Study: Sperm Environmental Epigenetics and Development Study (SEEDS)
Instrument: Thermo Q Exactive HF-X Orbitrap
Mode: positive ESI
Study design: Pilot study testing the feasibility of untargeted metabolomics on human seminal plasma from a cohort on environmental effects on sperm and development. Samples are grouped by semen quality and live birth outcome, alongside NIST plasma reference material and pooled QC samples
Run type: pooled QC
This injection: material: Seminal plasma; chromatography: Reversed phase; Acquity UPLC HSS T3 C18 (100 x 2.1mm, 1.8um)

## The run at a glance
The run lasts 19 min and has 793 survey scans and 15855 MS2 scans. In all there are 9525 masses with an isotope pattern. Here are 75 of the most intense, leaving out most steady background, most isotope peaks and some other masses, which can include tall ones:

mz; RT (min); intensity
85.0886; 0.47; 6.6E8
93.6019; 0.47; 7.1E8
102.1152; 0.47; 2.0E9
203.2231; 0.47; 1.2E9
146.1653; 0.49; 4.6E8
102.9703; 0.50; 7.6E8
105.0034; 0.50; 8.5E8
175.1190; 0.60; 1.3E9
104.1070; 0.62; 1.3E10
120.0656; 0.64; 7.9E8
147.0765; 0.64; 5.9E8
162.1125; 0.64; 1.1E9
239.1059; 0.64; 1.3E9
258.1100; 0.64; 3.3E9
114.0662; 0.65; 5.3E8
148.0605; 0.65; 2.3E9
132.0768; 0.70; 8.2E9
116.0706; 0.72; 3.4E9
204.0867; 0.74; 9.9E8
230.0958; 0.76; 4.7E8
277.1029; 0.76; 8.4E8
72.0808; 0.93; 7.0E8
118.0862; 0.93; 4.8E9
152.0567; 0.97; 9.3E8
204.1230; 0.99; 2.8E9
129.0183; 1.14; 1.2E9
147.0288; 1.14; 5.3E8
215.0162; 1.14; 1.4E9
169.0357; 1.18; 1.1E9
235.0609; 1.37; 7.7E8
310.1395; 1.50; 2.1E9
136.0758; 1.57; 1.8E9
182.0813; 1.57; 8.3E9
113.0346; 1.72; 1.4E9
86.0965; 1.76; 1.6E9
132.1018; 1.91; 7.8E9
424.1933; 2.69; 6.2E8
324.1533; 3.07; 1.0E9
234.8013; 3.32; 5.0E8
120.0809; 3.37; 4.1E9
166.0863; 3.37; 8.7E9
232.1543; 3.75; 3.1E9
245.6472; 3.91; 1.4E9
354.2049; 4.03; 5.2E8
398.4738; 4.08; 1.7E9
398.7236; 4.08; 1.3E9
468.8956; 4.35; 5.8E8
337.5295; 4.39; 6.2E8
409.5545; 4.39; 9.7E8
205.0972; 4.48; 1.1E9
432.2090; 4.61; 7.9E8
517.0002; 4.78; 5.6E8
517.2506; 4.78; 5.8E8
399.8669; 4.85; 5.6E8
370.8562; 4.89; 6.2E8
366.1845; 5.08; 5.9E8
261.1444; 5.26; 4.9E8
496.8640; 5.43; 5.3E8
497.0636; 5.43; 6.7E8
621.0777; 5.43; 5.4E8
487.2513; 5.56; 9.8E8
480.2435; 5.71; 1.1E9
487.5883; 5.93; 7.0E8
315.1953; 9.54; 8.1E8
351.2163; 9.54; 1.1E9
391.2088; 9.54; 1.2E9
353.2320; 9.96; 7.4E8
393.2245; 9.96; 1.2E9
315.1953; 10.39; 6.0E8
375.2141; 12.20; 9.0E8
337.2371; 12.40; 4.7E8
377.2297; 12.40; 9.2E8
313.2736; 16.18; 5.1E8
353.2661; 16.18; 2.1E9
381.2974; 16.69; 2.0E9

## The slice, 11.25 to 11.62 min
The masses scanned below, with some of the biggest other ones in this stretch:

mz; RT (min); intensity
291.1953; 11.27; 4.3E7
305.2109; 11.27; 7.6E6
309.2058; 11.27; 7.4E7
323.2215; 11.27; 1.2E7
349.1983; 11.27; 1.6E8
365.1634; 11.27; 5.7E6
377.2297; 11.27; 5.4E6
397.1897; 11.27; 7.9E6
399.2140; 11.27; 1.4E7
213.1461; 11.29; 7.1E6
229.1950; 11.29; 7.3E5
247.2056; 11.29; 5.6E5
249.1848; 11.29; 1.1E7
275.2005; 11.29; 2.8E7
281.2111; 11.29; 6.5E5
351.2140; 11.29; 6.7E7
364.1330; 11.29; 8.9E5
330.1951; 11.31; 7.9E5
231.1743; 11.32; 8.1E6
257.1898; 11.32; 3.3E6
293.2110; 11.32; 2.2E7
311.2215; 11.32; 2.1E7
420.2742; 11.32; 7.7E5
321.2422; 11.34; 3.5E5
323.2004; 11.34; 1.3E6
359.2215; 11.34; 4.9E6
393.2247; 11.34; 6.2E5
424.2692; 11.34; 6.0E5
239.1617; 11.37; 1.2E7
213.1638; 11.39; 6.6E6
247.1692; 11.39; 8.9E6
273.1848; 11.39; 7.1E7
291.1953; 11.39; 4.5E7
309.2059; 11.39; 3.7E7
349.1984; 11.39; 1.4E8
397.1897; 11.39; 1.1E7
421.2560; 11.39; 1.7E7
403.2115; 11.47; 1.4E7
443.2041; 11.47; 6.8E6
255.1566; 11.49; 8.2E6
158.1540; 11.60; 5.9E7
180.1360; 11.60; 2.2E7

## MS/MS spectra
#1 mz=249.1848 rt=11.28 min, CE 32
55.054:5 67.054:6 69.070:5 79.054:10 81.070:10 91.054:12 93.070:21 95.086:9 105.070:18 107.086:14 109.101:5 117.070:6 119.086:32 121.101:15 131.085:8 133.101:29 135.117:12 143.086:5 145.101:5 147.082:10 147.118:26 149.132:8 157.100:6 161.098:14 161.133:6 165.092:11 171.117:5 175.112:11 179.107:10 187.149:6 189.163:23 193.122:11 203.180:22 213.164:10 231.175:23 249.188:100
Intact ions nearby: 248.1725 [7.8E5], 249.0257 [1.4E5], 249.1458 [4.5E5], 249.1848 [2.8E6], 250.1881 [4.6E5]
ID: Mass differences fit H2O to 231.175, CH2O2 to 203.180, C4H8 to 193.122, C2H4O2 to 189.163. Fragments with one fitting formula: 165.092 C10H13O2+, 161.133 C12H17+, 149.132 C11H17+, 145.101 C11H13+, 135.117 C10H15+, 133.101 C10H13+, 131.085 C10H11+, 121.101 C9H13+, 119.086 C9H11+, 117.070 C9H9+, 109.101 C8H13+, 107.086 C8H11+, 105.070 C8H9+, 95.086 C7H11+, 93.070 C7H9+, 91.054 C7H7+, 81.070 C6H9+, 79.054 C6H7+, 69.070 C5H9+, 67.054 C5H7+, 55.054 C4H7+. Often a marker: 91.054 (benzyl or tropylium); isomers are possible.

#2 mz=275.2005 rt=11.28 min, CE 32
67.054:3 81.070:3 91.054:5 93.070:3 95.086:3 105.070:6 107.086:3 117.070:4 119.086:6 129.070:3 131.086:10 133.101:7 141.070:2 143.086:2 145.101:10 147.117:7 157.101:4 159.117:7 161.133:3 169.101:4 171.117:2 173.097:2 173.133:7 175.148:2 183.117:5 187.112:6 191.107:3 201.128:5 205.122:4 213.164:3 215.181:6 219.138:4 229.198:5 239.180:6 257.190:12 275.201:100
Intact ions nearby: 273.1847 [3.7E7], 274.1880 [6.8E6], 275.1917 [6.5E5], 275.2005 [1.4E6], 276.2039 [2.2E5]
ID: Ion formula C18H27O2+; adduct and structure open. Estimated probability 1.00.
Assigned peaks: 275.201 = precursor | 257.190 = C18H25O+ loss of H2O | 239.180 = C18H23+ loss of 2 H2O | 219.138 = C14H19O2+ loss of C4H8 | 213.164 = C16H21+ loss of C2H6O2 | 205.122 = C13H17O2+ loss of C5H10 | 201.128 = C14H17O+ loss of C4H10O | 191.107 = C12H15O2+ loss of C6H12 | 187.112 = C13H15O+ loss of C5H12O | 175.148 = C13H19+ | 173.133 = C13H17+ | 173.097 = C12H13O+ | 171.117 = C13H15+ | 161.133 = C12H17+ | 159.117 = C12H15+ | 157.101 = C12H13+ | 147.117 = C11H15+ | 145.101 = C11H13+ | 143.086 = C11H11+ | 141.070 = C11H9+ | 133.101 = C10H13+ | 131.086 = C10H11+ | 129.070 = C10H9+ | 119.086 = C9H11+ | 117.070 = C9H9+ | 107.086 = C8H11+ | 105.070 = C8H9+ | 95.086 = C7H11+ | 93.070 = C7H9+ | 91.054 = C7H7+ | 81.070 = C6H9+ | 67.054 = C5H7+

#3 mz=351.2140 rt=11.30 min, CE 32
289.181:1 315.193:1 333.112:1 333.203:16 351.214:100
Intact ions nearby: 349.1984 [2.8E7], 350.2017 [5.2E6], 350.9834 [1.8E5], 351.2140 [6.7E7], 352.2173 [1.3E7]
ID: Ion formula probably C18H32NaO5+. Estimated probability 0.84.
Assigned peaks: 351.214 = precursor | 333.203 = C18H30NaO4+ loss of H2O

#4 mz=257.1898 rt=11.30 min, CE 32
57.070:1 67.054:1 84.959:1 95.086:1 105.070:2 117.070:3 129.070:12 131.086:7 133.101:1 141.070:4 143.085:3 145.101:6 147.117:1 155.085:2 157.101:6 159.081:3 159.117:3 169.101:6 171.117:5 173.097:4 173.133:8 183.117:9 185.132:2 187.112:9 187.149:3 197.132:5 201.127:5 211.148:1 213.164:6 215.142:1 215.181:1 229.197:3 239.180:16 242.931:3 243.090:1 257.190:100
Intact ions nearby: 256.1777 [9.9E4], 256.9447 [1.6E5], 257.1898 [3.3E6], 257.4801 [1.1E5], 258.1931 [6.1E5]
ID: Ion formula C18H25O+; adduct and structure open. Estimated probability 1.00.
Assigned peaks: 257.190 = precursor | 239.180 = C18H23+ loss of H2O | 213.164 = C16H21+ loss of C2H4O | 211.148 = C16H19+ loss of C2H6O | 201.127 = C14H17O+ loss of C4H8 | 197.132 = C15H17+ loss of C3H8O | 187.149 = C14H19+ loss of C4H6O | 187.112 = C13H15O+ loss of C5H10 | 185.132 = C14H17+ loss of C4H8O | 183.117 = C14H15+ loss of C4H10O | 173.133 = C13H17+ loss of C5H8O | 173.097 = C12H13O+ loss of C6H12 | 171.117 = C13H15+ loss of C5H10O | 169.101 = C13H13+ loss of C5H12O | 159.117 = C12H15+ loss of C6H10O | 159.081 = C11H11O+ loss of C7H14 | 157.101 = C12H13+ | 155.085 = C12H11+ | 147.117 = C11H15+ | 145.101 = C11H13+ | 143.085 = C11H11+ | 141.070 = C11H9+ | 133.101 = C10H13+ | 131.086 = C10H11+ | 129.070 = C10H9+ | 117.070 = C9H9+ | 105.070 = C8H9+ | 95.086 = C7H11+ | 67.054 = C5H7+ | 57.070 = C4H9+

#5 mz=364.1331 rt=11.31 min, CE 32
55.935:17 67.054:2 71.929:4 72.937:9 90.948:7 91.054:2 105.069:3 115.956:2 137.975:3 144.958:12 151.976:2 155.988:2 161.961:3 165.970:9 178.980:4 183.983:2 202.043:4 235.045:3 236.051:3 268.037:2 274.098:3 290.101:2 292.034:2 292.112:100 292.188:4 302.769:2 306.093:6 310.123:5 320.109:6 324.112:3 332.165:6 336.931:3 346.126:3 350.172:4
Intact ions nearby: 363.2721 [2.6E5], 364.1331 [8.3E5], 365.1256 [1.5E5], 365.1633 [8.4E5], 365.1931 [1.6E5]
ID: Reads as iron adduct ion (FeC15H31NO3Cl+). Estimated probability 0.55.

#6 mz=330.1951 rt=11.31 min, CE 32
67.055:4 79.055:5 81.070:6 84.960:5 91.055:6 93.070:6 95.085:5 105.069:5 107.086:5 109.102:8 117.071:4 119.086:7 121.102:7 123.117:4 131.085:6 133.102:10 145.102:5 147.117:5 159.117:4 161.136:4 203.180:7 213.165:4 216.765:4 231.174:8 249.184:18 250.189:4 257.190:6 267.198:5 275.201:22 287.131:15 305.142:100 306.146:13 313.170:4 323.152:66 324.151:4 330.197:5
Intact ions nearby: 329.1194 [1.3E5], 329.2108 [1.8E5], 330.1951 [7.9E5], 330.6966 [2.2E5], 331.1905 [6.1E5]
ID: Fragments with one fitting formula: 133.102 C10H13+, 121.102 C9H13+, 119.086 C9H11+, 107.086 C8H11+, 93.070 C7H9+, 91.055 C7H7+, 81.070 C6H9+, 79.055 C6H7+.

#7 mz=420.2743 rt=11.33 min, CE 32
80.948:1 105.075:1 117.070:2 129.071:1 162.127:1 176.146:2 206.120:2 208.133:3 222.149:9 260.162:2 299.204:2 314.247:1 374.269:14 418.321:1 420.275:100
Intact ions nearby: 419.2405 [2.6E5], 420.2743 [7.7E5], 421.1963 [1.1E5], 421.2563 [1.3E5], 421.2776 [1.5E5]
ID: C24H38NO5+; most likely C24H37NO5 as [M+H]+. No structure assigned. Estimated probability 0.79.
Assigned peaks: 420.275 = precursor | 374.269 = C23H36NO3+ loss of CH2O2 | 314.247 = C21H32NO+ | 222.149 = C13H20NO2+ | 208.133 = C12H18NO2+ | 162.127 = C11H16N+ | 129.071 = C10H9+ | 117.070 = C9H9+

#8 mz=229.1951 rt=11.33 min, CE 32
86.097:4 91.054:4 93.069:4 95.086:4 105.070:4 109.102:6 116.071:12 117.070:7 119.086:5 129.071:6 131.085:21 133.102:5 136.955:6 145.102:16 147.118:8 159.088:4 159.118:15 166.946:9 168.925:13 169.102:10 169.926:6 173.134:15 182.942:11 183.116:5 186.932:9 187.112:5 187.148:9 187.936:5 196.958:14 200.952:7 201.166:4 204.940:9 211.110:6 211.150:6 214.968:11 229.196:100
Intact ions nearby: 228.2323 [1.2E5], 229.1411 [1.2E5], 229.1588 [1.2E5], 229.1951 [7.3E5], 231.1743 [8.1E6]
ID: Mass differences fit C3H6 to 187.148, C4H8 to 173.134. Fragments with one fitting formula: 159.118 C12H15+, 145.102 C11H13+, 131.085 C10H11+, 119.086 C9H11+, 117.070 C9H9+, 105.070 C8H9+, 93.069 C7H9+, 91.054 C7H7+. Often a marker: 91.054 (benzyl or tropylium); isomers are possible.

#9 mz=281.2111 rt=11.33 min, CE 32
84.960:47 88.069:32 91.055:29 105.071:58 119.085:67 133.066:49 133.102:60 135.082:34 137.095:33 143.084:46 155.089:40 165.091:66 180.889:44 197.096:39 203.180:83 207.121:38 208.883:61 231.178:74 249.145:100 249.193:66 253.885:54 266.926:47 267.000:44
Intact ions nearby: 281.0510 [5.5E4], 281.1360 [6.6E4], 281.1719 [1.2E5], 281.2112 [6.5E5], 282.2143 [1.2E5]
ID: Ion formula probably C17H29O3+.

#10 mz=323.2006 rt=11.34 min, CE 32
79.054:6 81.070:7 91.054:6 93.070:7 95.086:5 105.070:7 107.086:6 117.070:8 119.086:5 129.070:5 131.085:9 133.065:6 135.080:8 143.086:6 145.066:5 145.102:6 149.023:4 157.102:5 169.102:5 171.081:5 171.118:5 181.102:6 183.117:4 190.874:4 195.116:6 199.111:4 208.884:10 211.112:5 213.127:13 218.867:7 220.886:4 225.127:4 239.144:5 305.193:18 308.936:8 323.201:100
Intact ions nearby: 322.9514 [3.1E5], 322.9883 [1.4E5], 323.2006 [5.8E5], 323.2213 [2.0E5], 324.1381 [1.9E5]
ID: Ion formula C22H27O2+; adduct and structure open. Estimated probability 0.99. The spectrum may be mixed.
Assigned peaks: 323.201 = precursor | 239.144 = C17H19O+ loss of C5H8O | 225.127 = C16H17O+ loss of C6H10O | 213.127 = C15H17O+ | 211.112 = C15H15O+ | 199.111 = C14H15O+ | 195.116 = C15H15+ | 183.117 = C14H15+ | 181.102 = C14H13+ | 171.118 = C13H15+ | 171.081 = C12H11O+ | 169.102 = C13H13+ | 157.102 = C12H13+ | 145.102 = C11H13+ | 145.066 = C10H9O+ | 143.086 = C11H11+ | 135.080 = C9H11O+ | 133.065 = C9H9O+ | 131.085 = C10H11+ | 129.070 = C10H9+ | 119.086 = C9H11+ | 117.070 = C9H9+ | 107.086 = C8H11+ | 105.070 = C8H9+ | 95.086 = C7H11+ | 93.070 = C7H9+ | 91.054 = C7H7+ | 81.070 = C6H9+ | 79.054 = C6H7+

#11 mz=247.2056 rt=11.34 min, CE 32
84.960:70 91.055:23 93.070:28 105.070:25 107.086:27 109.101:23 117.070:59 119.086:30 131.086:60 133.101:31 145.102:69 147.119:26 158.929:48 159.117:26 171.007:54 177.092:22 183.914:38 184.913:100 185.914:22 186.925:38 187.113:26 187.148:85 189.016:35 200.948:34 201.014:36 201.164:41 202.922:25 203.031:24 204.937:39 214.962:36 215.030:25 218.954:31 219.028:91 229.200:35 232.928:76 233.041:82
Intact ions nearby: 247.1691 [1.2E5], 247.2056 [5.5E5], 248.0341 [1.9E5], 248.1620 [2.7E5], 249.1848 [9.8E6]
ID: Ion formula C17H27O+; adduct and structure open. This scan alone may not settle the call. Some main peaks are unassigned, so the spectrum may be mixed.

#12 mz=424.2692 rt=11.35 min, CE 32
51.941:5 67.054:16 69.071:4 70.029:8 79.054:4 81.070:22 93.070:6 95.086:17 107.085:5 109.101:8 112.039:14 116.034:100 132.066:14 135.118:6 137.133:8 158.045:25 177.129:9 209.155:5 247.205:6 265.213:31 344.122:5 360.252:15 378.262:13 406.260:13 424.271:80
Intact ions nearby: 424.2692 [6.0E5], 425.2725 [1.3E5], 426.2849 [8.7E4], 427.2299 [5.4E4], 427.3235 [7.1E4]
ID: C23H38NO6+; most likely C23H37NO6 as [M+H]+. No structure assigned. Estimated probability 0.74.
Assigned peaks: 424.271 = precursor | 406.260 = C23H36NO5+ loss of H2O | 158.045 = C6H8NO4+ | 137.133 = C10H17+ | 132.066 = C5H10NO3+ | 116.034 = C4H6NO3+ | 112.039 = C5H6NO2+ | 109.101 = C8H13+ | 107.085 = C8H11+ | 95.086 = C7H11+ | 93.070 = C7H9+ | 81.070 = C6H9+ | 79.054 = C6H7+ | 70.029 = C3H4NO+ | 69.071 = C5H9+ | 67.054 = C5H7+

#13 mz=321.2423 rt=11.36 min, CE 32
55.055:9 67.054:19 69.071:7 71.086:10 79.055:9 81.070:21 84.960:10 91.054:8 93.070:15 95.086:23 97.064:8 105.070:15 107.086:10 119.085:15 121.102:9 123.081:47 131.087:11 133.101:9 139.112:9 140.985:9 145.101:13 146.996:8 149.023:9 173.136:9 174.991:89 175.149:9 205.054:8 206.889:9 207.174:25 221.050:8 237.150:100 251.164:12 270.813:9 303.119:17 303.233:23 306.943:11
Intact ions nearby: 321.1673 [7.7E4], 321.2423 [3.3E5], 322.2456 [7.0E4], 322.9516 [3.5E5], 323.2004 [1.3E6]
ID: Fragments with one fitting formula: 145.101 C11H13+, 139.112 C9H15O+, 133.101 C10H13+, 123.081 C8H11O+, 119.085 C9H11+, 107.086 C8H11+, 105.070 C8H9+, 95.086 C7H11+, 93.070 C7H9+, 91.054 C7H7+, 81.070 C6H9+, 79.055 C6H7+, 71.086 C5H11+, 67.054 C5H7+, 55.055 C4H7+.

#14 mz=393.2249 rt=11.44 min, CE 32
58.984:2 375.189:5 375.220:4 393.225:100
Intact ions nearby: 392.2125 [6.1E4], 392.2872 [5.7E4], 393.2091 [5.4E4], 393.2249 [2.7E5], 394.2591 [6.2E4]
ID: Ion formula probably C20H34NaO6+.

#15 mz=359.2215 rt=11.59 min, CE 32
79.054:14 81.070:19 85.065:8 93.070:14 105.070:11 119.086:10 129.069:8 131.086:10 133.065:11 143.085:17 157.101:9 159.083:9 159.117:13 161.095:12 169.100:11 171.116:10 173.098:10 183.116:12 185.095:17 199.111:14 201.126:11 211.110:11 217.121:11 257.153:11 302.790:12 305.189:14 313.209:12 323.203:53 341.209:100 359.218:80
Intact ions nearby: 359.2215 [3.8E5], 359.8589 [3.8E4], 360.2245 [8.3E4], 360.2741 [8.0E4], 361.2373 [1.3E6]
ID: Mass differences fit 3 H2O to 305.189. Fragments with one fitting formula: 159.117 C12H15+, 157.101 C12H13+, 143.085 C11H11+, 131.086 C10H11+, 105.070 C8H9+, 93.070 C7H9+, 85.065 C5H9O+, 81.070 C6H9+, 79.054 C6H7+.

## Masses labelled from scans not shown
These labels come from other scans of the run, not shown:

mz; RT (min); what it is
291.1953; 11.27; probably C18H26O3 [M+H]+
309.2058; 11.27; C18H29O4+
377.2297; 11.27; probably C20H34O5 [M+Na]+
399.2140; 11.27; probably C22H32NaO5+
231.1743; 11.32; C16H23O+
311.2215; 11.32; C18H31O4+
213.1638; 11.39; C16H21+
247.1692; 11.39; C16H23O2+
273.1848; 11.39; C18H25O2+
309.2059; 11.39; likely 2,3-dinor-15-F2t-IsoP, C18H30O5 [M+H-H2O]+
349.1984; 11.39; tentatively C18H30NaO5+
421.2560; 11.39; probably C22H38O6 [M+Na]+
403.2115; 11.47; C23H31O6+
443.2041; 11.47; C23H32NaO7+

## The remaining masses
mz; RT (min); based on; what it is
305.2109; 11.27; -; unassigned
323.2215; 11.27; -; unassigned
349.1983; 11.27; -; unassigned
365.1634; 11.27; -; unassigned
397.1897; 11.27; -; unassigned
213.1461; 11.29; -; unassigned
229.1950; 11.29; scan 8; unassigned
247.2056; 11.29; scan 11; probably C17H27O+ (the spectrum may be mixed)
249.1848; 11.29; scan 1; unassigned
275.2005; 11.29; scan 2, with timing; probably [M+H-2H2O]+ of the molecule that gives 311.2215 (C18H30O4)
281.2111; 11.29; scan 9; tentatively C17H29O3+
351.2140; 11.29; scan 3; tentatively C18H32NaO5+
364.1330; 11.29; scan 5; probably an iron adduct ion
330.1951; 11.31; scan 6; unassigned
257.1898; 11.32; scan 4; C18H25O+
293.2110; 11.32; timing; probably [M+H-H2O]+ of the molecule that gives 311.2215 (C18H30O4)
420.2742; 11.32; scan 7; probably C24H37NO5 [M+H]+
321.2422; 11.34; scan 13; unassigned
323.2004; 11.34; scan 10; C22H27O2+ (the spectrum may be mixed)
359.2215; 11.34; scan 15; unassigned
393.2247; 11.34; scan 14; tentatively C20H34NaO6+
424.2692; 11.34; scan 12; probably C23H37NO6 [M+H]+
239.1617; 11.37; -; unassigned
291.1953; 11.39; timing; probably [M+H-2H2O]+ of the molecule that gives 309.2059 (likely 2,3-dinor-15-F2t-IsoP)
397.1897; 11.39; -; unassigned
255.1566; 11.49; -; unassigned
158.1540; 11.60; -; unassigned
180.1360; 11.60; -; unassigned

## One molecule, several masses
- At 11.32 min, 3 masses probably come from one molecule, C18H30O4: 311.2215 [M+H]+, 293.2110 [M+H-H2O]+ and 275.2005 [M+H-2H2O]+.
- At 11.39 min, 2 masses probably come from one molecule, likely 2,3-dinor-15-F2t-IsoP (C18H30O5): 309.2059 [M+H-H2O]+ and 291.1953 [M+H-2H2O]+.